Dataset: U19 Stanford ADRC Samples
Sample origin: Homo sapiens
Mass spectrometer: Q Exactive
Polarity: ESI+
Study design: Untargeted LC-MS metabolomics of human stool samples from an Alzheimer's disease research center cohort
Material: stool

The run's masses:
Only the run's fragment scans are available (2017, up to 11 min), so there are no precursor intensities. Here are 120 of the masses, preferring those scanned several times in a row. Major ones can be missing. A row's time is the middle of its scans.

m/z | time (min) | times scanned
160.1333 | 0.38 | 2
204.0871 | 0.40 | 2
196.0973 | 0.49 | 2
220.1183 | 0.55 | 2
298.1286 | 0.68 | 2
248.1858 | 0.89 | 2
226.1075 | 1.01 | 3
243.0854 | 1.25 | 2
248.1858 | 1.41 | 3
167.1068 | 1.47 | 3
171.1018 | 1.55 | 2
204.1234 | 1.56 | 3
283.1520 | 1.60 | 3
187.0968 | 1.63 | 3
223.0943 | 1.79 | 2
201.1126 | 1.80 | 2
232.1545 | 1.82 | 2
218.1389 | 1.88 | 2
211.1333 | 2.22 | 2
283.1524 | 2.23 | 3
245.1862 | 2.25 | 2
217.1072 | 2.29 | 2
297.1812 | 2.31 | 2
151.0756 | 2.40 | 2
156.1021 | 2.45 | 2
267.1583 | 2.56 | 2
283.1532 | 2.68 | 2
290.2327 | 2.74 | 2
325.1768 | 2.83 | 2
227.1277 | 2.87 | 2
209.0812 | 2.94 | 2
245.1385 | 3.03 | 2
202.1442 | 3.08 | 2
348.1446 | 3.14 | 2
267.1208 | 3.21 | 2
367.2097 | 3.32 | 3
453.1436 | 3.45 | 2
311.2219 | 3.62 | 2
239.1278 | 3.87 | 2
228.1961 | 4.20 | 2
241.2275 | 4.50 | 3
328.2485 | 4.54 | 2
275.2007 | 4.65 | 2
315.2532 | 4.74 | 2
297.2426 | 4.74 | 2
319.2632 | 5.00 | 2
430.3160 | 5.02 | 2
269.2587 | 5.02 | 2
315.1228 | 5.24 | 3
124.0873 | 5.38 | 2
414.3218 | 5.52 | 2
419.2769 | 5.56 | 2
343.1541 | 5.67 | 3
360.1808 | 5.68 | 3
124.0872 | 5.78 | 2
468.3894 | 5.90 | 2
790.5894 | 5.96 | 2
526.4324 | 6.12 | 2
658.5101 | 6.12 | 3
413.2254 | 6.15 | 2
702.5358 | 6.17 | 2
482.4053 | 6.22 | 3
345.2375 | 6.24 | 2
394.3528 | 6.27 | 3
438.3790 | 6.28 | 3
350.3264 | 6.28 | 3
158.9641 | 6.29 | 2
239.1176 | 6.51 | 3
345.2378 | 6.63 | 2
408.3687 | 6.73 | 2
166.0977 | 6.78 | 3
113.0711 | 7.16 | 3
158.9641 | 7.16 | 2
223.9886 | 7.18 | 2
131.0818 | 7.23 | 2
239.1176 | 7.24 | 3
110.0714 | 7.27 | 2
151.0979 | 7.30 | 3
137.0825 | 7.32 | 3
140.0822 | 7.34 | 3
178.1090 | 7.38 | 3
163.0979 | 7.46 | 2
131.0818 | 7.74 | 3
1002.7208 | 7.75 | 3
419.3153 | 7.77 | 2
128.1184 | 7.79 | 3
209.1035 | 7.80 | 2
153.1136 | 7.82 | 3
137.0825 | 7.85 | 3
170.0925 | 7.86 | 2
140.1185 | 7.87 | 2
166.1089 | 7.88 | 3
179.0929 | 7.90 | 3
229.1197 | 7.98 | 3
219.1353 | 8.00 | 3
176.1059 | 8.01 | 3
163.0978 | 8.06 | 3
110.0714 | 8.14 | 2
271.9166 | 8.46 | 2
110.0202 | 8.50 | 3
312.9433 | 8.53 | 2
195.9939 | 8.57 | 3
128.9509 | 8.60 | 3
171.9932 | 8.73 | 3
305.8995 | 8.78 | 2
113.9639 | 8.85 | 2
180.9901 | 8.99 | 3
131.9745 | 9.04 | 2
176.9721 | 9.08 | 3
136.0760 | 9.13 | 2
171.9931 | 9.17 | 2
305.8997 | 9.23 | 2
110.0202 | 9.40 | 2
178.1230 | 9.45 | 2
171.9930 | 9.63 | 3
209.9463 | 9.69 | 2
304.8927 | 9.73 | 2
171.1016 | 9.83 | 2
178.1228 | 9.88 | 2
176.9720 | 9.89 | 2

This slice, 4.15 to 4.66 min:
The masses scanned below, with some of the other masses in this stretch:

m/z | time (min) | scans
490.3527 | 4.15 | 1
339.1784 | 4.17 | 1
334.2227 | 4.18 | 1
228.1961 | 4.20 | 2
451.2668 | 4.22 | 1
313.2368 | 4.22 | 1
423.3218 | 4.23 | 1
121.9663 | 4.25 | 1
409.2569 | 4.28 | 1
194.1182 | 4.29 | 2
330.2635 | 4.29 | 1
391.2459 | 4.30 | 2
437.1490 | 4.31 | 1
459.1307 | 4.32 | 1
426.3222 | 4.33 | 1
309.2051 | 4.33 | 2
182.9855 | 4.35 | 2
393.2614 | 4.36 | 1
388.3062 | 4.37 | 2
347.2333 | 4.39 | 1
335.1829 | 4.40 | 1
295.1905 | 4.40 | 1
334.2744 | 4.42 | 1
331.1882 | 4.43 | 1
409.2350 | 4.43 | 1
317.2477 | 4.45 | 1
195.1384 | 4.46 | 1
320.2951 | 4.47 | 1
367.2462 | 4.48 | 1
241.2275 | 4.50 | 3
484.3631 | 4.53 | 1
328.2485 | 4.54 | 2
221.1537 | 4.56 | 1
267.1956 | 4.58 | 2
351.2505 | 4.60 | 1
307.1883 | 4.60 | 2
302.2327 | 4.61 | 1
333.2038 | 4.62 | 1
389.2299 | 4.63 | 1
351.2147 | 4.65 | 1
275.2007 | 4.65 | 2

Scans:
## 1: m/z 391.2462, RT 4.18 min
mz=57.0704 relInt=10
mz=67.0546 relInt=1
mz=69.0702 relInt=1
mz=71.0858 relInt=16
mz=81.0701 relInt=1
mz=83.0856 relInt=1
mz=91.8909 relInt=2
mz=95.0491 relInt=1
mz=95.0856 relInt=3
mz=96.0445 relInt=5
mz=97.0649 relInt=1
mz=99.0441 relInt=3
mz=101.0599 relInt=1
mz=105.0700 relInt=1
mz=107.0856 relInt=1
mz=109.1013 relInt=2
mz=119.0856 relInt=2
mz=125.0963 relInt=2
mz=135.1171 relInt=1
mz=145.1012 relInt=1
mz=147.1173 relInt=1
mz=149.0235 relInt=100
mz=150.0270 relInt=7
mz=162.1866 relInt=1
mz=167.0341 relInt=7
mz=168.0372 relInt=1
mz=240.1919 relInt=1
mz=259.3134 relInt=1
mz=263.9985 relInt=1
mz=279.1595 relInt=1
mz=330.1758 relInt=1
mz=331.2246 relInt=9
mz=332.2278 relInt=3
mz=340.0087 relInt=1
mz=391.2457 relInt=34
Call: C21H36NaO5+; most likely C21H36O5 as [M+Na]+. No structure assigned. This scan alone may not settle the call.
Chance of each structure for C21H36O5 [M+Na]+:
  1,2r-diacetoxy-4r-hydroxy-n-heptadeca-16-yne, C#CCCCCCCCCCCCC(O)CC(COC(C)=O)OC(C)=O, p=0.08
  [(2R,4R)-2-acetyloxy-1-hydroxyheptadec-16-yn-4-yl] acetate, C#CCCCCCCCCCCCC(CC(CO)OC(C)=O)OC(C)=O, p=0.08
  1,4r-diacetoxy-2r-hydroxy-n-heptadec-16-yne, C#CCCCCCCCCCCCC(CC(O)COC(C)=O)OC(C)=O, p=0.03
  something else, p=0.81

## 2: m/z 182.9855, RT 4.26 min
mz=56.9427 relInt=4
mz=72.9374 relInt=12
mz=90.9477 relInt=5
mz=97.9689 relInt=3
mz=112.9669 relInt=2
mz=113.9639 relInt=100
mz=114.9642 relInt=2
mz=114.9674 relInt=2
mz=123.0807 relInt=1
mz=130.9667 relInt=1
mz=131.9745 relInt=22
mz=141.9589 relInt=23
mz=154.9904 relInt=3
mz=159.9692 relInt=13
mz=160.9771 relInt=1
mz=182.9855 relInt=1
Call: Likely inorganic or metal-containing ion.

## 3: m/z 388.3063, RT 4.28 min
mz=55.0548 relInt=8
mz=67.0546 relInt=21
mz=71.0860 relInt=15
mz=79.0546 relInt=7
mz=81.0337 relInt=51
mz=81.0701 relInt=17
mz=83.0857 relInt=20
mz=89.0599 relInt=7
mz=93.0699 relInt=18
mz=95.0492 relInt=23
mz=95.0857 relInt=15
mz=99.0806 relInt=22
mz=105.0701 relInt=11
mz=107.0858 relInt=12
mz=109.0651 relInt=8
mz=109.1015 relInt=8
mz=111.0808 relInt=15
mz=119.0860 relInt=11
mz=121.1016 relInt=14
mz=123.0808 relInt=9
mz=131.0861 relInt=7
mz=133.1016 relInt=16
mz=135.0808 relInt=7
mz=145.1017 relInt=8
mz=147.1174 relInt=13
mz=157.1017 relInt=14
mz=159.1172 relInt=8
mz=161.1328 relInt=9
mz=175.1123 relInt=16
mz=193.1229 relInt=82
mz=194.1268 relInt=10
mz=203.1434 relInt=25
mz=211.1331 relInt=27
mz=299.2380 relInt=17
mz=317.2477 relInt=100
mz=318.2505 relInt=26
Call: Assigned product ions: 317.2477 C21H33O2+, 211.1331 C12H19O3+, 193.1229 C12H17O2+, 81.0337 C5H5O+. C21H42NO5+; most likely C21H38O5 as [M+NH4]+. No structure assigned. Class: Fatty Acyls.

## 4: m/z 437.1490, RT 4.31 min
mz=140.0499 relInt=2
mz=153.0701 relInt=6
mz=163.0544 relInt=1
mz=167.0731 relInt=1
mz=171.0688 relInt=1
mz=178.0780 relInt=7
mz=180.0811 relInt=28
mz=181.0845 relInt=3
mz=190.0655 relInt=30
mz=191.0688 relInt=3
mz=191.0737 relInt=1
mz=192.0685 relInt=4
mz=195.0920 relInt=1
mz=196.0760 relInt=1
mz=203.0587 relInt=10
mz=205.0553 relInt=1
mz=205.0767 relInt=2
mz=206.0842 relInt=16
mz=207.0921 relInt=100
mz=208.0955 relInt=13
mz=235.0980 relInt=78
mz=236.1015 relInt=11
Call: Fragment formulas: 235.0980 C14H11N4+, 207.0921 C14H11N2+, 190.0655 C14H8N+. Level 2: Losartan carboxylic acid | C22H21ClN6O2 | [M+H]+ | CCCCc1nc(Cl)c(C(=O)O)n1Cc1ccc(-c2ccccc2-c2nn[nH]n2)cc1

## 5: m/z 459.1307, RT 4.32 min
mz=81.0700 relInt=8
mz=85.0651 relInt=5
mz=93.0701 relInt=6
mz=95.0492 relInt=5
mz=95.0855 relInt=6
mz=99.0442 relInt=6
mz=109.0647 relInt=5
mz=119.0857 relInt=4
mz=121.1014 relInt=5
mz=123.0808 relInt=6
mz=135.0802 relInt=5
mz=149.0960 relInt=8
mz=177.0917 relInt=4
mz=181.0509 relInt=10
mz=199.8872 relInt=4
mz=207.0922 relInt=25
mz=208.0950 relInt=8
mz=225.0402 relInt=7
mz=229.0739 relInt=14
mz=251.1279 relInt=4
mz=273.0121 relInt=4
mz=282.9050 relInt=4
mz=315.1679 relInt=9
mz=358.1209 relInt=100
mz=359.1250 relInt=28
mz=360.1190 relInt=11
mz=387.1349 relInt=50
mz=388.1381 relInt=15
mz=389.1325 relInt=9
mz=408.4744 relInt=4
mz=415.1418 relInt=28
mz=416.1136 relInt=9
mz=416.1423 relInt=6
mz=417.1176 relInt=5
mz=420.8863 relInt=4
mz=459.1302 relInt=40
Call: Appears at about the same time as scan 4, and the two masses fit one molecule, C22H21ClN6O2, as [M+H]+ there and [M+Na]+ here. Assigned product ions: 415.1418 C21H21ClN6Na+, 149.0960 C10H13O+, 95.0855 C7H11+, 81.0700 C6H9+. C22H21ClN6O2, seen as [M+Na]+; assigned to Losartan carboxylic acid, CCCCc1nc(Cl)c(C(=O)O)n1Cc1ccc(-c2ccccc2-c2nn[nH]n2)cc1.
Chance of each structure for C22H21ClN6O2 [M+Na]+:
  Losartan carboxylic acid, CCCCc1nc(Cl)c(C(=O)O)n1Cc1ccc(-c2ccccc2-c2nn[nH]n2)cc1, p=0.97
  something else, p=0.03

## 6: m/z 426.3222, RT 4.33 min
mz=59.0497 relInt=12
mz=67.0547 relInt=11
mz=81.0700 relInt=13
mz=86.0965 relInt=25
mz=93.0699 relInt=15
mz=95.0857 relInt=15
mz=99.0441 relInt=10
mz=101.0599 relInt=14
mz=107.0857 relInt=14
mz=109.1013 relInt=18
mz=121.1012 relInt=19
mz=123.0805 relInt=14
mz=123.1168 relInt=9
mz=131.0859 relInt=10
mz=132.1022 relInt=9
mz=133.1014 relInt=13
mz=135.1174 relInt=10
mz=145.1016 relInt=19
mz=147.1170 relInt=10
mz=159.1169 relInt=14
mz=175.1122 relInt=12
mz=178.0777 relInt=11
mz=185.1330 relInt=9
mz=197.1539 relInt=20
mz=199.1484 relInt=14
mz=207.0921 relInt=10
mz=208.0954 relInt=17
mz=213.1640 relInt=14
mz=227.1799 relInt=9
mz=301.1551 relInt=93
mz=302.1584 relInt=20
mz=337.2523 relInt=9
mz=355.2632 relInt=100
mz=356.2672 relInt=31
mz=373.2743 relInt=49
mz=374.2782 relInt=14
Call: Fragments: 373.2743 C24H37O3+, 355.2632 C24H35O2+. Ion formula C24H44NO5+; adduct and structure open.

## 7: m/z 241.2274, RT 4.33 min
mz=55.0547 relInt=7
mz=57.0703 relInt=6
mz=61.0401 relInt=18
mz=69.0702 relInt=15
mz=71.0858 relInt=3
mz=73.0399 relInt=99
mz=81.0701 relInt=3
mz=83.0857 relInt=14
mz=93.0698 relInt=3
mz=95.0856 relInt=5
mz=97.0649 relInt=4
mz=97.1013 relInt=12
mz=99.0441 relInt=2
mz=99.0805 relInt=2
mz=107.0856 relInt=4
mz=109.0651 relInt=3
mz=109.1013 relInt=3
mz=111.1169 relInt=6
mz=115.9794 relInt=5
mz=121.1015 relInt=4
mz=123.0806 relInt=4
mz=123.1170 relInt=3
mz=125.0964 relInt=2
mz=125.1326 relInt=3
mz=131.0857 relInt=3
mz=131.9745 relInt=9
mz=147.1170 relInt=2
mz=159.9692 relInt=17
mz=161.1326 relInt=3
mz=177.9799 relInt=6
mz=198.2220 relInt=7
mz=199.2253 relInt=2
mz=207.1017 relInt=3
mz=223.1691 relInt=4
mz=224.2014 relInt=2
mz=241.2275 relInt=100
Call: Assigned product ions: 83.0857 C6H11+, 73.0399 C2H5N2O+, 69.0702 C5H9+. Best ion formula, uncertain: C14H29N2O+.

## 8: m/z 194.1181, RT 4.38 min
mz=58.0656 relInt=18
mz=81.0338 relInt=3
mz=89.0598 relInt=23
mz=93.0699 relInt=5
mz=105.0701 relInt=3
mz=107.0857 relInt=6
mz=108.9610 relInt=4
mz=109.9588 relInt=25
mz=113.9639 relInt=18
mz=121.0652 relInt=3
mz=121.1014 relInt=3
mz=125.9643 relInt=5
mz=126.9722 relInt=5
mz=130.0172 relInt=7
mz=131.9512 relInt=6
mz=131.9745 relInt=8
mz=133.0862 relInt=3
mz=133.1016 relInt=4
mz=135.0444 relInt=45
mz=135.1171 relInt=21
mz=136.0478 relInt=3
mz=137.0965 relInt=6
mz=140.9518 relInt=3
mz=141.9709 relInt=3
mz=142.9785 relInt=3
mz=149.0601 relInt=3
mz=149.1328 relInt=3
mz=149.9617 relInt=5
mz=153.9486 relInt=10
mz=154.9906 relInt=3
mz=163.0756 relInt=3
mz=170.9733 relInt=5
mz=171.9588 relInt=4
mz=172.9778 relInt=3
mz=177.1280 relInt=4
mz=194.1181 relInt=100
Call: Losses from the precursor: C3H9N to 135.0444. Fragments: 135.1171 C10H15+, 135.0444 C8H7O2+, 107.0857 C8H11+, 58.0656 C3H8N+. Best ion formula, uncertain: C11H16NO2+.
Chance of each structure:
  (4-carboxyphenyl)methyl-trimethylazanium, C[N+](C)(C)Cc1ccc(C(=O)O)cc1 as [M]+, p=0.25
  1,3-Benzodioxolylbutanamine, CCC(N)Cc1ccc2c(c1)OCO2 as [M+H]+, p=0.08
  something else, p=0.67

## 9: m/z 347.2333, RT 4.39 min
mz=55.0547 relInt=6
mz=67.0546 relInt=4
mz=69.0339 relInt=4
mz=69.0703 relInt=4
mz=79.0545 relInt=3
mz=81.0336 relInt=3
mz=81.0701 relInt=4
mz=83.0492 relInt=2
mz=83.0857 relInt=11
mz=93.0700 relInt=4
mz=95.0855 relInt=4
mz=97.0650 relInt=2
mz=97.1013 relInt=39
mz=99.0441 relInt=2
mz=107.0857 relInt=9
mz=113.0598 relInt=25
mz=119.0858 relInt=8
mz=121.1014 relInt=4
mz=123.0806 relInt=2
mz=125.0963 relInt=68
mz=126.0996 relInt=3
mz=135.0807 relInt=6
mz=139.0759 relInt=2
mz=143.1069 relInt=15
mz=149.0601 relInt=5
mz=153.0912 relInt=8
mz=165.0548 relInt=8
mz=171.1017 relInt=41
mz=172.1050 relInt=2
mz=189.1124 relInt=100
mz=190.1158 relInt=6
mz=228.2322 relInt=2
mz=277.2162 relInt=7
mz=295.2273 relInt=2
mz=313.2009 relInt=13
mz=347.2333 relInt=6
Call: Ion formula C20H31N2O3+; adduct and structure open. This scan alone may not settle the call.

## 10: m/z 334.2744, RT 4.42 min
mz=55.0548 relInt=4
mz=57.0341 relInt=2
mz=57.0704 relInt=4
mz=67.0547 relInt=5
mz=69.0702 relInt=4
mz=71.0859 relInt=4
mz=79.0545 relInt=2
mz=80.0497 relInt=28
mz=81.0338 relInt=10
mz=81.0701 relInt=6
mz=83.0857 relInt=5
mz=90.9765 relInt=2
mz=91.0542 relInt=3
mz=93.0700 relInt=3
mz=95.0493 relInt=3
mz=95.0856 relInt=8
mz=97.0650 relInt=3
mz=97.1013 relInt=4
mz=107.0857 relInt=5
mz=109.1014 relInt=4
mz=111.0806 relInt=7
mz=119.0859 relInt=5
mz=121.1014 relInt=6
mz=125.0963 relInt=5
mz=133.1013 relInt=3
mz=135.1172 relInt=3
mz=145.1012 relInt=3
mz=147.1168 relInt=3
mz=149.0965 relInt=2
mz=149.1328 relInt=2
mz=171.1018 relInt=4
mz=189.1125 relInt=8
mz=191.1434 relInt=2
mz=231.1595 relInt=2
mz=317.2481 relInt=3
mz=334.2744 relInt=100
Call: Fragments: 81.0338 C5H5O+, 80.0497 C5H6N+. Best ion formula, uncertain: C21H36NO2+.

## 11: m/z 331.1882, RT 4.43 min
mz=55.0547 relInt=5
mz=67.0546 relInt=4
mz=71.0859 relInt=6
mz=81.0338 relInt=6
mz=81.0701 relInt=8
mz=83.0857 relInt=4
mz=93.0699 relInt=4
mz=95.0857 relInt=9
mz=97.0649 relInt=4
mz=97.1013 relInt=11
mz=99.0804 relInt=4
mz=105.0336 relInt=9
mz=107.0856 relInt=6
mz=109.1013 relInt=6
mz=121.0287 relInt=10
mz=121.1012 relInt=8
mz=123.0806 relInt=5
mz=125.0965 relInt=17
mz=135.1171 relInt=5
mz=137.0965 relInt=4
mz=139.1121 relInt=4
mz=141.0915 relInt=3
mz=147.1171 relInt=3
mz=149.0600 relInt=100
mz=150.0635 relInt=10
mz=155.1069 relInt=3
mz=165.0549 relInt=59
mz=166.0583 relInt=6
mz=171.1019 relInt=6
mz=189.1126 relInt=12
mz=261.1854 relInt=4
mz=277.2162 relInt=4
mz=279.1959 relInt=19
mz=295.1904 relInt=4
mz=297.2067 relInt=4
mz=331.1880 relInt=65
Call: Best ion formula, uncertain: C18H28NaO4+. This ion alone may not settle the call.

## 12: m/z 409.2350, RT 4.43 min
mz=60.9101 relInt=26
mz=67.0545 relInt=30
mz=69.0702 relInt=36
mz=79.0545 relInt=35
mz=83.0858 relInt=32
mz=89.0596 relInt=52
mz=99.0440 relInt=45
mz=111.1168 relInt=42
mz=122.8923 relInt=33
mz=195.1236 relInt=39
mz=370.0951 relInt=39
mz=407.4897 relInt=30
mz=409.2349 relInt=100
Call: Comes out with scan 3, and the two masses fit one molecule, C21H38O5, as [M+NH4]+ there and [M+K]+ here. That would make the ion C21H38KO5+.

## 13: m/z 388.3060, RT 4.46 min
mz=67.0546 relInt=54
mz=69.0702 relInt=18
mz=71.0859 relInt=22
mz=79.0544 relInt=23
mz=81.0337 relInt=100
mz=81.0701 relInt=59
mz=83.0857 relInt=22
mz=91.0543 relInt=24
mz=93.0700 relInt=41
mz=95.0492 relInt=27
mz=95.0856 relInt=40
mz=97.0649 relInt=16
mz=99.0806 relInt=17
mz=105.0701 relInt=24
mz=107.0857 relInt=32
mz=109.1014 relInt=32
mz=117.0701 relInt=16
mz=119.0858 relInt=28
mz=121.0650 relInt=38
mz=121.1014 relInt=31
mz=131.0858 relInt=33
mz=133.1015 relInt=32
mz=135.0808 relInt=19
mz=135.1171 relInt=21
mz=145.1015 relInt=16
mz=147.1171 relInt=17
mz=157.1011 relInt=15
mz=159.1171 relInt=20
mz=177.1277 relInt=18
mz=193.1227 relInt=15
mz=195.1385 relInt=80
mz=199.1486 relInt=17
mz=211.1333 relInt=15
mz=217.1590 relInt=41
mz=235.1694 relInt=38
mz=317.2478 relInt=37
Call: Assigned ions: 195.1385 C12H19O2+, 81.0701 C6H9+, 81.0337 C5H5O+, 67.0546 C5H7+. C21H42NO5+; most likely C21H38O5 as [M+NH4]+. No structure assigned.

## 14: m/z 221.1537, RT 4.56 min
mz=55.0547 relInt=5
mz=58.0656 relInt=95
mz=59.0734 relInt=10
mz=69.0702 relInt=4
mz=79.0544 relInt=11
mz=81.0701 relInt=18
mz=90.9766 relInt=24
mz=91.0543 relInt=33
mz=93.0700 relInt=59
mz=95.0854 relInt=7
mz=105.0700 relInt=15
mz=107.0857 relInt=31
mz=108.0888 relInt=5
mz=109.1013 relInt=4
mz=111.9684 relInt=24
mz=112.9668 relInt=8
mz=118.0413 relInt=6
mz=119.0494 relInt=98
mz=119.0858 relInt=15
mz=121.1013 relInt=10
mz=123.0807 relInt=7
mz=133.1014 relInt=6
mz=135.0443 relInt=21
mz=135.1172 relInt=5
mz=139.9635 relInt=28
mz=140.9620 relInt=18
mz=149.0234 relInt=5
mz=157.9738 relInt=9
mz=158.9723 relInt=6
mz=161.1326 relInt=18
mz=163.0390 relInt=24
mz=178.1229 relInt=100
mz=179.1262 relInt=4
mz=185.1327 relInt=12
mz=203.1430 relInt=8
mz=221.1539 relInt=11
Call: Losses from the precursor: 2 H2O to 185.1327, C2H4O2 to 161.1326. Ion formula C14H21O2+; adduct and structure open.

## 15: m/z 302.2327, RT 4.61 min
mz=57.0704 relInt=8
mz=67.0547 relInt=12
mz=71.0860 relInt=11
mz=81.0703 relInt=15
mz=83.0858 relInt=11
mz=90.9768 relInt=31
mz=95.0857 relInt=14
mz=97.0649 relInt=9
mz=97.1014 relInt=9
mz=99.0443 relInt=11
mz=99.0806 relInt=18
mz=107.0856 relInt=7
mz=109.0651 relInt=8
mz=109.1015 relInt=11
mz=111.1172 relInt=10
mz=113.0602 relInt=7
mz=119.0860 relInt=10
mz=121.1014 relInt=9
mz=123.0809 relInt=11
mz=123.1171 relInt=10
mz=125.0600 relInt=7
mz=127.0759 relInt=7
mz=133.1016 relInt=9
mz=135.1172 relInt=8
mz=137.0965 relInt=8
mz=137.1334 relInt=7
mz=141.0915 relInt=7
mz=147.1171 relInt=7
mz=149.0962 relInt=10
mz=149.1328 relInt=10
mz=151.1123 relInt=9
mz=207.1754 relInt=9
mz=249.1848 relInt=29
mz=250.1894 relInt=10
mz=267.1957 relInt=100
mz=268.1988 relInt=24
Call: Fragments: 267.1957 C16H27O3+, 249.1848 C16H25O2+, 99.0806 C6H11O+. C16H32NO4+; most likely C16H28O4 as [M+NH4]+. No structure assigned.

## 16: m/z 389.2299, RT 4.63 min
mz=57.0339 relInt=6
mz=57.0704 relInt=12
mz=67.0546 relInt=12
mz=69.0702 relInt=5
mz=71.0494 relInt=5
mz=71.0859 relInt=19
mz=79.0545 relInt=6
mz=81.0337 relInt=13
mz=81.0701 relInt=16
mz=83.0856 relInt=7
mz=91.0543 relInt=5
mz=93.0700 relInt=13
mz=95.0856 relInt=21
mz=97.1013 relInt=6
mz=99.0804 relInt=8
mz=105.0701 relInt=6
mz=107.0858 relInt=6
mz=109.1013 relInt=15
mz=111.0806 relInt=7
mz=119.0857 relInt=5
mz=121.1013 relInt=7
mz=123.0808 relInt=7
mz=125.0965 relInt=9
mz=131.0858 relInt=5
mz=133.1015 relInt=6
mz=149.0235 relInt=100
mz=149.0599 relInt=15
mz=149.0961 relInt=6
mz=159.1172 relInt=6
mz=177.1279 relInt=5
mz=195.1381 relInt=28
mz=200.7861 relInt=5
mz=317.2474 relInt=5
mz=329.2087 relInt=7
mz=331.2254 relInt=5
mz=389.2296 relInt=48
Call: Assigned ions: 195.1381 C12H19O2+, 149.0235 C8H5O3+, 95.0856 C7H11+. C21H34NaO5+; most likely C21H34O5 as [M+Na]+. No structure assigned.

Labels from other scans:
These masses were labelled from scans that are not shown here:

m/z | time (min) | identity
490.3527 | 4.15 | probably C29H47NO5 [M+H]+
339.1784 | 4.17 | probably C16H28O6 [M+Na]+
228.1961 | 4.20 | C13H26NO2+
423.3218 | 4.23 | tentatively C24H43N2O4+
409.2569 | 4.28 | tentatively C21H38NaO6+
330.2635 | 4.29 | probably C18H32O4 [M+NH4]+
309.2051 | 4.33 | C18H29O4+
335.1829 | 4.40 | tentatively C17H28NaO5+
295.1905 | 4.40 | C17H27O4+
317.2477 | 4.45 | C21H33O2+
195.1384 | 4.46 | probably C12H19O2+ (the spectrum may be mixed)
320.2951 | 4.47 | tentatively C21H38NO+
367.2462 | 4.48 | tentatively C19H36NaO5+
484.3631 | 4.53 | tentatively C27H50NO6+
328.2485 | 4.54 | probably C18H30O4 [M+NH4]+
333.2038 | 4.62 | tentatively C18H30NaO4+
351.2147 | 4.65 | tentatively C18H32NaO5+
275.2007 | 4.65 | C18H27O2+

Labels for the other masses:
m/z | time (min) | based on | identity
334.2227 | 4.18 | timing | probably [M+NH4]+ of the molecule that gives 339.1784 (C16H28O6)
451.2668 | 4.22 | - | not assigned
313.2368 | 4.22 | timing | probably [M+H]+ of the molecule that gives 330.2635 (C18H32O4)
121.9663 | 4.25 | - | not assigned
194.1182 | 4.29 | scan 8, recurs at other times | tentatively C11H16NO2+ (perhaps background, or a peak's tail)
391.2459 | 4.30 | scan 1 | probably C21H36O5 [M+Na]+
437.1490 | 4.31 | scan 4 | putatively Losartan carboxylic acid, C22H21ClN6O2 [M+H]+
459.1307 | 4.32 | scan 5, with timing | probably [M+Na]+ of the molecule that gives 437.1490 (putatively Losartan carboxylic acid)
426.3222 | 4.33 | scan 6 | C24H44NO5+
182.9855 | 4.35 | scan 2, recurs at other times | probably an inorganic or metal-containing ion (perhaps background, or a peak's tail)
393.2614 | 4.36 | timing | probably [M+Na]+ of the molecule that gives 388.3062 (C21H38O5)
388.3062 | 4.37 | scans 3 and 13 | probably C21H38O5 [M+NH4]+
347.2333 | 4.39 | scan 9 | probably C20H31N2O3+
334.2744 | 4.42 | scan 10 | tentatively C21H36NO2+
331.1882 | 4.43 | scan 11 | tentatively C18H28NaO4+
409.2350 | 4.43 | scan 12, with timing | probably [M+K]+ of the molecule that gives 388.3062 (C21H38O5)
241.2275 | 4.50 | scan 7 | tentatively C14H29N2O+
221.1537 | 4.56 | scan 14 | C14H21O2+
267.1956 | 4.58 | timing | probably [M+H-H2O]+ of the molecule that gives 302.2327 (C16H28O4)
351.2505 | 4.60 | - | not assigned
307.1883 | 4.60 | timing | probably [M+Na]+ of the molecule that gives 302.2327 (C16H28O4)
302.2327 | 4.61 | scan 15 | probably C16H28O4 [M+NH4]+
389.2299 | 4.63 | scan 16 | probably C21H34O5 [M+Na]+

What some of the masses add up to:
- At 4.17 min, 2 masses probably come from one molecule, C16H28O6: 339.1784 [M+Na]+ and 334.2227 [M+NH4]+.
- At 4.29 min, 2 masses probably come from one molecule, C18H32O4: 330.2635 [M+NH4]+ and 313.2368 [M+H]+.
- At 4.31 min, 2 masses probably come from one molecule, putatively Losartan carboxylic acid (C22H21ClN6O2): 437.1490 [M+H]+ and 459.1307 [M+Na]+.
- At 4.37 min, 3 masses probably come from one molecule, C21H38O5: 388.3062 [M+NH4]+, 393.2614 [M+Na]+ and 409.2350 [M+K]+.
- At 4.61 min, 3 masses probably come from one molecule, C16H28O4: 302.2327 [M+NH4]+, 307.1883 [M+Na]+ and 267.1956 [M+H-H2O]+.